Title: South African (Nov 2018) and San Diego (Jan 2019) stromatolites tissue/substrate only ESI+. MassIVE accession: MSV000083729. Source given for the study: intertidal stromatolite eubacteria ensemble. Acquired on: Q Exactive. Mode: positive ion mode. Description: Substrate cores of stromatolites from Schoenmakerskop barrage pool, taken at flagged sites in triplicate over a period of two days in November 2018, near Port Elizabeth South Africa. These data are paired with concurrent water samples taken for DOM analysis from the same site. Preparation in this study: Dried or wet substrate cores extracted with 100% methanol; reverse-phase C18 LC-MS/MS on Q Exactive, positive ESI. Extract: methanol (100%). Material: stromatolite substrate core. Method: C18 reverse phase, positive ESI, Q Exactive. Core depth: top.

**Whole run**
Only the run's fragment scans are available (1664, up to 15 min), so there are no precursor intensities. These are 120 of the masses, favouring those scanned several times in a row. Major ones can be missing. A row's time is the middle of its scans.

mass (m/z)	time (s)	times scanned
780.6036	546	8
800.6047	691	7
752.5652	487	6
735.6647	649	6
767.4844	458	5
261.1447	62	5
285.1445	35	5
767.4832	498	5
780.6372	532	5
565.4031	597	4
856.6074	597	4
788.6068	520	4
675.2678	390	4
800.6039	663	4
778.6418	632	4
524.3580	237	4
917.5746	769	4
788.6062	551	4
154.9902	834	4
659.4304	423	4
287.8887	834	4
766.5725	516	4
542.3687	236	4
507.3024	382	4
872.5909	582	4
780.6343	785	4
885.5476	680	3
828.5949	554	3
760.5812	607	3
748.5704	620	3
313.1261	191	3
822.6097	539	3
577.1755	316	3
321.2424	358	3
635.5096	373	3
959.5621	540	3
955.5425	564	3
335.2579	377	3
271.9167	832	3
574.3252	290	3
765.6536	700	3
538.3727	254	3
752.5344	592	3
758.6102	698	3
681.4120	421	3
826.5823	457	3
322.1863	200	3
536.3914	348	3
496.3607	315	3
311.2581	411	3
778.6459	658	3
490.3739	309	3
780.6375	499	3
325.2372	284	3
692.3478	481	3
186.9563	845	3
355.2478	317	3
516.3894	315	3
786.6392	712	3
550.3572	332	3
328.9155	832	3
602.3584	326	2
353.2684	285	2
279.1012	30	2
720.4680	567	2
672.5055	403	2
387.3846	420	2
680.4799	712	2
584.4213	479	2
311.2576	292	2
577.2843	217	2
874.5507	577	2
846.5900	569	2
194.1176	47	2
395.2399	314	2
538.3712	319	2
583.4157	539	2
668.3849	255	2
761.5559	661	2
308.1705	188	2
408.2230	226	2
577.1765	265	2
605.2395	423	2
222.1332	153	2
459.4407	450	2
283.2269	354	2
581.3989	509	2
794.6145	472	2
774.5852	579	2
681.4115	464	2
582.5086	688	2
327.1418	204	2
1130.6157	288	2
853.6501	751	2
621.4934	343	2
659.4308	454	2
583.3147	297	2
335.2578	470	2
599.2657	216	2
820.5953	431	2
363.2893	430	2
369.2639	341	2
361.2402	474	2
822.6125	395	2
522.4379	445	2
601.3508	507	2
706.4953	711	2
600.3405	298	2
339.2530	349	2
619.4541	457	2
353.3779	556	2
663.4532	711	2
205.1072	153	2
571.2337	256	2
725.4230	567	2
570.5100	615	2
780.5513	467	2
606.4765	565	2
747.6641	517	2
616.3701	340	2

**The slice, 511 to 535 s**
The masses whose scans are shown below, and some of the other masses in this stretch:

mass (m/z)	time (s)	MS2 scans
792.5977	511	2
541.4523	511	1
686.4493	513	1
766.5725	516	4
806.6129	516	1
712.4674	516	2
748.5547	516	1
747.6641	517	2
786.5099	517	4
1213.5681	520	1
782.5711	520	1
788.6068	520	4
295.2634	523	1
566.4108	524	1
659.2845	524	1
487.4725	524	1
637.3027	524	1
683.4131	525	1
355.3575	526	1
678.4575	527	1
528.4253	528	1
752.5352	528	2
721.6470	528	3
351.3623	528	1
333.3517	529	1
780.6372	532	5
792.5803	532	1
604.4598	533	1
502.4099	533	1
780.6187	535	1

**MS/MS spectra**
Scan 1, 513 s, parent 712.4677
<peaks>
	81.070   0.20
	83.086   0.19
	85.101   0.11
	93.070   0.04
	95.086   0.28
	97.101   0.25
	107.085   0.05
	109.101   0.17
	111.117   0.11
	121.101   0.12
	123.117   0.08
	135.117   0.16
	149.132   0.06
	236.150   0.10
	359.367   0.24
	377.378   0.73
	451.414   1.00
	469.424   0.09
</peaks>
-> Small ions: 109.101 C8H13+, 97.101 C7H13+, 95.086 C7H11+, 83.086 C6H11+, 81.070 C6H9+. Ranked ion formulas (unconfirmed): C44H62N3O5+, score 0.10.

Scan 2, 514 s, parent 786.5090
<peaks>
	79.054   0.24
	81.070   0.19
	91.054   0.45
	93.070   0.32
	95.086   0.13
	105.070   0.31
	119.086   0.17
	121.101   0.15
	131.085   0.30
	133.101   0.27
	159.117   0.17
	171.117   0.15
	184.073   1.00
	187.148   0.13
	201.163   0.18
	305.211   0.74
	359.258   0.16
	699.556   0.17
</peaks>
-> The ion is best explained as C45H73NO8P+.

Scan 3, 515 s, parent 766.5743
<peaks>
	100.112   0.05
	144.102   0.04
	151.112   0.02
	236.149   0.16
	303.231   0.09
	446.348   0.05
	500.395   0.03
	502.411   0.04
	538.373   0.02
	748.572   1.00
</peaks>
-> Ion formula probably C44H81NO7P+. Another ion of the same compound would help confirm this.

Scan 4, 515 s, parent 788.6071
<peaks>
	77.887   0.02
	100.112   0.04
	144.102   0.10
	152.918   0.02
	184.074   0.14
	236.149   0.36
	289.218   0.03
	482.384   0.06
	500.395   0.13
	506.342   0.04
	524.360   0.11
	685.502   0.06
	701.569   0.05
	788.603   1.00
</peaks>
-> Ion formula probably C44H85NO8P+. The selected precursor is its M+2 isotope peak. Estimated probability 0.70.

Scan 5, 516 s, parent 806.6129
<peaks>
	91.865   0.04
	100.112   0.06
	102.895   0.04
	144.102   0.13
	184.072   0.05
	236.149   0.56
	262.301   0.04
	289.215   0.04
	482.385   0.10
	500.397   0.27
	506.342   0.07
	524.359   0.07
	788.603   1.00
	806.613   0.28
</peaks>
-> Mass differences fit H2O to 788.603. Small ions: 144.102 C7H14NO2+, 100.112 C6H14N+.

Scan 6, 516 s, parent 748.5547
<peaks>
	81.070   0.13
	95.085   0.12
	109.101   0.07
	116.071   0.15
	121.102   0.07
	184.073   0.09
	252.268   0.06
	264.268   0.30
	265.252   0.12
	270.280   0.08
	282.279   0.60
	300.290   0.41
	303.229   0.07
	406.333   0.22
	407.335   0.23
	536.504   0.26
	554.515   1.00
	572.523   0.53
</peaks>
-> Ion C40H78NO11+, likely [M+H]+ of C40H77NO11; structure open. Estimated probability 0.94. Likely class: Sphingolipids.
Possible structures for C40H77NO11 [M+H]+ (probability): CCCCCCCCCCCCCCC(O)C(=O)NC(COC1OC(C(=O)O)C(O)C(O)C1O)C(O)C(O)CCCCCCCCCCCCCC (in silico) (15%); CCCCCCCCCCCCCCC(O)C(=O)NC(COC1OC(C(=O)O)C(O)C(O)C1O)C(O)C(O)CCCCCCCCCCCC(C)C (in silico) (4%); none of these (81%)

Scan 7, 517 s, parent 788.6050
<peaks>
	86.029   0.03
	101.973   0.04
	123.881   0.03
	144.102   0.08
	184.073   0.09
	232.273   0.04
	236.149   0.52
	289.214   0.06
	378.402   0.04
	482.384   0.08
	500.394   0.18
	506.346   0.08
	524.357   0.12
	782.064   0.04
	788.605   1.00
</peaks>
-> Ion formula probably C44H85NO8P+. The selected precursor is its M+2 isotope peak. Estimated probability 0.67.

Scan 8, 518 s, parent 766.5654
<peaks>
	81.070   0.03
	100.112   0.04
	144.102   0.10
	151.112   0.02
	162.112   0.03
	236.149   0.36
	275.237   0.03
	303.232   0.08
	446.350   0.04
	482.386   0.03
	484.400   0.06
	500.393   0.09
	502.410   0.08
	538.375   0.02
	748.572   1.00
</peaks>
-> Fragments: 500.393 C28H54NO6+, 236.149 C10H22NO5+, 144.102 C7H14NO2+. DGTS or DGTA betaine lipid; DGTS 37:8; C47H75NO7; [M+H]+. Sum composition; the individual chains are not resolved.

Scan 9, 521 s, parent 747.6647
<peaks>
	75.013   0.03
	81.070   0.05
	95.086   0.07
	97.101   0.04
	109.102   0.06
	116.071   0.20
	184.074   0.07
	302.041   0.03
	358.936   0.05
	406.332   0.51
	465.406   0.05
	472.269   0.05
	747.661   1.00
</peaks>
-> Small ions: 116.071 C5H10NO2+, 109.102 C8H13+, 97.101 C7H13+, 95.086 C7H11+, 81.070 C6H9+.

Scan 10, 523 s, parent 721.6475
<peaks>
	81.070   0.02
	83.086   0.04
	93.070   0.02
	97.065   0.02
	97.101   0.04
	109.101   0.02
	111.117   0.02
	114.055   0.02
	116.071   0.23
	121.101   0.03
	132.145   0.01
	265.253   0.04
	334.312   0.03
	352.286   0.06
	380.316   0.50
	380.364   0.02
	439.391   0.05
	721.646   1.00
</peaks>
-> Small ions: 121.101 C9H13+, 116.071 C5H10NO2+, 97.101 C7H13+, 83.086 C6H11+. Ranked ion formulas (unconfirmed): C44H85N2O5+, score 0.09.

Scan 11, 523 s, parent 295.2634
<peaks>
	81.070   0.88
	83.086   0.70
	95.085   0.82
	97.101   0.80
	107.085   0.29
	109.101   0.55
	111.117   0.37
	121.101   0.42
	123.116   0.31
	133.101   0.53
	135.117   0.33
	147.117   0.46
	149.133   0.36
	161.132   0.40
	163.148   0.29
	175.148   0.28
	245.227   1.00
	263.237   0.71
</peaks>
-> Mass differences fit CH4O to 263.237. Ion C19H35O2+, likely [M+H]+ of C19H34O2; structure open. Estimated probability 0.83. Likely class: Fatty Acyls.

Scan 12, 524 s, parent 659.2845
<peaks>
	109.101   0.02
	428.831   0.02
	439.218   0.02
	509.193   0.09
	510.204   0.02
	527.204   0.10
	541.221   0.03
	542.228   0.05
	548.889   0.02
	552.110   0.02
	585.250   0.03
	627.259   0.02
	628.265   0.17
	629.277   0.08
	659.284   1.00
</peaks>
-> Mass differences fit CH4O to 627.259. Ion C37H40N4NaO6+, likely [M+Na]+ of C37H40N4O6; structure open. Estimated probability 0.71. Likely class: Tetrapyrroles and derivatives.
Possible structures for C37H40N4O6 [M+Na]+ (probability): C=CC1=C(C)C2=CC3=NC(=C(CC(=O)OC)C4=NC(=CC5=NC(=CC1=N2)C(C)=C5CC)C(C)=C4C(=O)OC)C(CCC(=O)OC)C3C (19%); C=Cc1c2[nH]c(c1C)C=C1NC(=C3c4[nH]c(c(C)c4C(=O)C3C(=O)OC)C=c3[nH]c(c(C=O)c3CC)=C2)C(CCC(=O)OCC)C1C (19%); none of these (62%)

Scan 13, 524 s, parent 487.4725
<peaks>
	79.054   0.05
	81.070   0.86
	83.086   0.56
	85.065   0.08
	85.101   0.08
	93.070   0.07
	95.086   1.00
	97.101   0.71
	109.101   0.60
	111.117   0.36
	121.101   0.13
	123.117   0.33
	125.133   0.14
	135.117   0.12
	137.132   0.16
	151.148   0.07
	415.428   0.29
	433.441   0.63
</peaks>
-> Mass differences fit 3 H2O to 433.441. Peaks explained: 433.441 C30H57O+, 109.101 C8H13+, 97.101 C7H13+, 95.086 C7H11+, 83.086 C6H11+, 81.070 C6H9+. Tentatively triacontane-1,3,27,29-tetrol, CC(O)CC(O)CCCCCCCCCCCCCCCCCCCCCCCC(O)CCO or a related isomer (C30H62O4, [M+H]+). Estimated probability 0.51. Likely class: Fatty Acyls.
Possible structures for C30H62O4 [M+H]+ (probability): triacontane-1,3,27,29-tetrol, CC(O)CC(O)CCCCCCCCCCCCCCCCCCCCCCCC(O)CCO (21%); none of these (79%)

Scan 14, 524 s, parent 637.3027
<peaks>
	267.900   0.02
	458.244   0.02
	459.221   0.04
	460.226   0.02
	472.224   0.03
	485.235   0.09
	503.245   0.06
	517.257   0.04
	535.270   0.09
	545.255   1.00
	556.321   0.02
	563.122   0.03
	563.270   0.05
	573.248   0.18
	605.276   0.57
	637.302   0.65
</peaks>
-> Appears at about the same time as scan 12, and the two masses fit one molecule, C37H40N4O6, as [M+Na]+ there and [M+H]+ here. So this ion is probably C37H41N4O6+.
Possible structures for C37H40N4O6 [M+H]+ (probability): C=Cc1c(C)c2cc3nc(c(CC(=O)OC)c4nc(cc5[nH]c(cc1[nH]2)c(C)c5CC)C(C)=C4C(=O)OC)C(=CCC(=O)OC)C3C (26%); C=Cc1c(C)c2cc3nc(c(CCC(=O)OC)c4nc(cc5[nH]c(cc1[nH]2)c(C)c5CC)C(C)=C4C(=O)OC)C(CCC(=O)O)=C3C (3%); none of these (71%)

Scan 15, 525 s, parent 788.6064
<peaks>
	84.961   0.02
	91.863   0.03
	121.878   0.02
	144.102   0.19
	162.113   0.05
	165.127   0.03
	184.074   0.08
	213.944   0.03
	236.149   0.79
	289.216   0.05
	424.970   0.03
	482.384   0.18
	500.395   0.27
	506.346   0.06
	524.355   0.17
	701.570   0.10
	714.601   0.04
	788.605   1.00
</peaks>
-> Ion formula probably C44H85NO8P+. The selected precursor is its M+2 isotope peak. Estimated probability 0.74.

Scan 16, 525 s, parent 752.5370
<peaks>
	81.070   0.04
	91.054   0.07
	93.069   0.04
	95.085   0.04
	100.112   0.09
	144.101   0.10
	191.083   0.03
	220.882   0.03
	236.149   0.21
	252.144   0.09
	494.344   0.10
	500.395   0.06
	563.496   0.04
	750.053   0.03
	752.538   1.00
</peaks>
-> Small ions: 100.112 C6H14N+, 95.085 C7H11+, 93.069 C7H9+, 91.054 C7H7+, 81.070 C6H9+. Possible markers: 91.054 (benzyl or tropylium).

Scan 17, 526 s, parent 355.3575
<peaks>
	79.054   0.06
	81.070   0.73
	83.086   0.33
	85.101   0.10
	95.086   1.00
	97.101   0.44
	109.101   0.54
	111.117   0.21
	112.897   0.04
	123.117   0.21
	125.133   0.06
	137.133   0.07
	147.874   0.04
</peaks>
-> Fragments: 95.086 C7H11+, 81.070 C6H9+. Ion C23H47O2+, likely [M+H]+ of C23H46O2; structure open. Estimated probability 0.84.

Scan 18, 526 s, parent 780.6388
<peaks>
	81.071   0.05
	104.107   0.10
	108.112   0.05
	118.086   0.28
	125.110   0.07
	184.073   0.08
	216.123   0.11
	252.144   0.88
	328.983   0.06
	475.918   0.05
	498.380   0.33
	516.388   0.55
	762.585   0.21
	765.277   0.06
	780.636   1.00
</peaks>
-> Small ions: 118.086 C5H12NO2+, 104.107 C5H14NO+.

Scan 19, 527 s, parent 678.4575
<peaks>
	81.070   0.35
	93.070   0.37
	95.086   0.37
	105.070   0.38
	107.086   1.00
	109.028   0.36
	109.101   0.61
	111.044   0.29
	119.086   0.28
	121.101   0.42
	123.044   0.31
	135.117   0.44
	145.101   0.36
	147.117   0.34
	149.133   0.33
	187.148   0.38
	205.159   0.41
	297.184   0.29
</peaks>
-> Assigned product ions: 205.159 C14H21O+, 135.117 C10H15+, 121.101 C9H13+, 109.101 C8H13+, 107.086 C8H11+, 105.070 C8H9+. Ion formula probably C38H64NO9+. Estimated probability 0.59.
Possible structures for C38H60O9 [M+NH4]+ (probability): CC(=O)OC1CCC2(C)C3=C(CCC2C1(C)C)C1(C)CCC(C(C=CCC(C)C)C(=O)OC2OC(CO)C(O)C(O)C2O)C1(C)CC3 (14%); none of these (86%)

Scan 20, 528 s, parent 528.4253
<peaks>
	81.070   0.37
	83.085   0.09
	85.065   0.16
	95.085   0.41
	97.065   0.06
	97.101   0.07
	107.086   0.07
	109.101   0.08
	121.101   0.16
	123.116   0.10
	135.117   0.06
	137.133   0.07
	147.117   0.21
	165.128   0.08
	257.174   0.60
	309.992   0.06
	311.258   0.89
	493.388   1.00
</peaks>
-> Mass differences fit H2O + NH3 to 493.388. Ion formula probably C30H58NO6+.

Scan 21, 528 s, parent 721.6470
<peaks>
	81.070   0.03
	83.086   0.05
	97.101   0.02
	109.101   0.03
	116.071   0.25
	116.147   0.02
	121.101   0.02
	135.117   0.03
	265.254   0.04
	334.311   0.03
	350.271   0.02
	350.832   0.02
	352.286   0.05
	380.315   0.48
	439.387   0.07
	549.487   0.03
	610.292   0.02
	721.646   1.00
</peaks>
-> Small ions: 135.117 C10H15+, 116.071 C5H10NO2+, 109.101 C8H13+, 83.086 C6H11+, 81.070 C6H9+. Ranked ion formulas (unconfirmed): C44H85N2O5+, score 0.15.

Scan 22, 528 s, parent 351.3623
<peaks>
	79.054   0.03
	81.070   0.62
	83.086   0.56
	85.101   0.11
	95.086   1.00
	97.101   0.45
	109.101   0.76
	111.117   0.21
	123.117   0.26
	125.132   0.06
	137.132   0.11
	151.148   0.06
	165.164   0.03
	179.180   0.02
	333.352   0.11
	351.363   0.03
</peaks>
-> Ion formula C24H47O+; adduct and structure open. Estimated probability 0.97.

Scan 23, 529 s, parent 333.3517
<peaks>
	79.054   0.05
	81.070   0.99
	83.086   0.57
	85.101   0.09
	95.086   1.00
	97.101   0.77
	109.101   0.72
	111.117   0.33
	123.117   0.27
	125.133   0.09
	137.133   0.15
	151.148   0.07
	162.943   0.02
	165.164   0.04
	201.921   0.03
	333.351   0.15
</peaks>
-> Ion formula C24H45+; adduct and structure open. Estimated probability 0.94.

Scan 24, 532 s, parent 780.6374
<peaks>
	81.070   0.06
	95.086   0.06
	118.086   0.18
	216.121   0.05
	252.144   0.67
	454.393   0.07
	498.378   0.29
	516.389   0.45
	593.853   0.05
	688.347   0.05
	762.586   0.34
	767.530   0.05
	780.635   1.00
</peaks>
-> Small ions: 118.086 C5H12NO2+, 95.086 C7H11+, 81.070 C6H9+.

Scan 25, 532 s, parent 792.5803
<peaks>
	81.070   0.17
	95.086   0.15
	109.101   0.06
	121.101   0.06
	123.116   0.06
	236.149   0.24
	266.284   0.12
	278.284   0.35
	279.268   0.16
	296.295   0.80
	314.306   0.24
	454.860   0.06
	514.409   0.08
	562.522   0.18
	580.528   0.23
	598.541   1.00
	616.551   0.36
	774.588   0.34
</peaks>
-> Small ions: 123.116 C9H15+, 121.101 C9H13+, 109.101 C8H13+, 95.086 C7H11+, 81.070 C6H9+.

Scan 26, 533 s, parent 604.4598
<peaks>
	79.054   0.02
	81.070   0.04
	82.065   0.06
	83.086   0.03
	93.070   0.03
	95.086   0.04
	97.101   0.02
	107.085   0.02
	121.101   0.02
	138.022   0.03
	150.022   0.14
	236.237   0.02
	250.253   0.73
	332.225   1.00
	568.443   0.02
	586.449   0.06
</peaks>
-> Ion C33H66NO6S+, likely [M+H]+ of C33H65NO6S; structure open. Estimated probability 0.94. Likely class: Fatty Acyls.
Possible structures for C33H65NO6S [M+H]+ (probability): CC(C)CCCCCCCCCC=CC(O)C(CS(=O)(=O)O)NC(=O)C(O)CCCCCCCCCCCC(C)C (in silico) (17%); CCCCCCCCCCCCC=CC(O)C(CS(=O)(=O)O)NC(=O)C(O)CCCCCCCCCCCCCC (10%); none of these (73%)

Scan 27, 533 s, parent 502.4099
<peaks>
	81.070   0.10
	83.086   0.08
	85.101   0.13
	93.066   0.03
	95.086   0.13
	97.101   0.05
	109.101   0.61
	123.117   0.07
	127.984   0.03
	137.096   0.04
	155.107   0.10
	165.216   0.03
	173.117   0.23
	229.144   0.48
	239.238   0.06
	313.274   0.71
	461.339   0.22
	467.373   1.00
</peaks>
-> Ion formula C28H56NO6+; adduct and structure open. Estimated probability 1.00. Likely class: Glycerolipids.

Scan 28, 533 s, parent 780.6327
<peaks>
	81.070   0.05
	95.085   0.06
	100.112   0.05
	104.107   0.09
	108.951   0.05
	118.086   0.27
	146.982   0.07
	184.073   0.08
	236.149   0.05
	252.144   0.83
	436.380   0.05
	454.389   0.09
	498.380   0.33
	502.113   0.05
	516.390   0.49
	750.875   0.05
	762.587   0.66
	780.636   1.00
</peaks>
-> Small ions: 118.086 C5H12NO2+, 104.107 C5H14NO+, 100.112 C6H14N+, 95.085 C7H11+, 81.070 C6H9+.

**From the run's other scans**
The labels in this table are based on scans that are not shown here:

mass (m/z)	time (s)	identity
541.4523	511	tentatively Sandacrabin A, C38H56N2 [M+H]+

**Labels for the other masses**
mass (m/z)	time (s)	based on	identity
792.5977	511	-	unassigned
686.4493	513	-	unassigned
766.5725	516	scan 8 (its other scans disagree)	DGTS 37:8, C47H75NO7 [M+H]+
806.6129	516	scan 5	unassigned
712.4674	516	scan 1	unassigned
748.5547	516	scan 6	probably C40H77NO11 [M+H]+
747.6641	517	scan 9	unassigned
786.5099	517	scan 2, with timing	C45H73NO8P+, though it may just be [M+K]+ of the molecule that gives 748.5547 (C40H77NO11)
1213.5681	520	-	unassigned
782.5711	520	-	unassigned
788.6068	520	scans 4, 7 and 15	perhaps an isotope peak of C44H85NO8P+
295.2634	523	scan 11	probably C19H34O2 [M+H]+
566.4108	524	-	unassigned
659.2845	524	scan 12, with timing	probably [M+Na]+ of the molecule that gives 637.3027 (C37H40N4O6)
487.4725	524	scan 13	tentatively triacontane-1,3,27,29-tetrol or an isomer, C30H62O4 [M+H]+
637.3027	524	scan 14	probably C37H40N4O6 [M+H]+
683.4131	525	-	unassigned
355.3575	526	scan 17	probably C23H46O2 [M+H]+
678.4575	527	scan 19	tentatively C38H64NO9+
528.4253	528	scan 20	tentatively C30H58NO6+
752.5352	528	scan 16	unassigned
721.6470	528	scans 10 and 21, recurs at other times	unassigned (perhaps background, or a peak's tail)
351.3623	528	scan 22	C24H47O+
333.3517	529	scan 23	C24H45+
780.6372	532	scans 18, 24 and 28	unassigned
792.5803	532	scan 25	unassigned
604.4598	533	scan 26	probably C33H65NO6S [M+H]+
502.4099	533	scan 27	C28H56NO6+
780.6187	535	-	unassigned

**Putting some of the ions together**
- At 524 s, 2 masses probably come from one molecule, C37H40N4O6: 637.3027 [M+H]+ and 659.2845 [M+Na]+.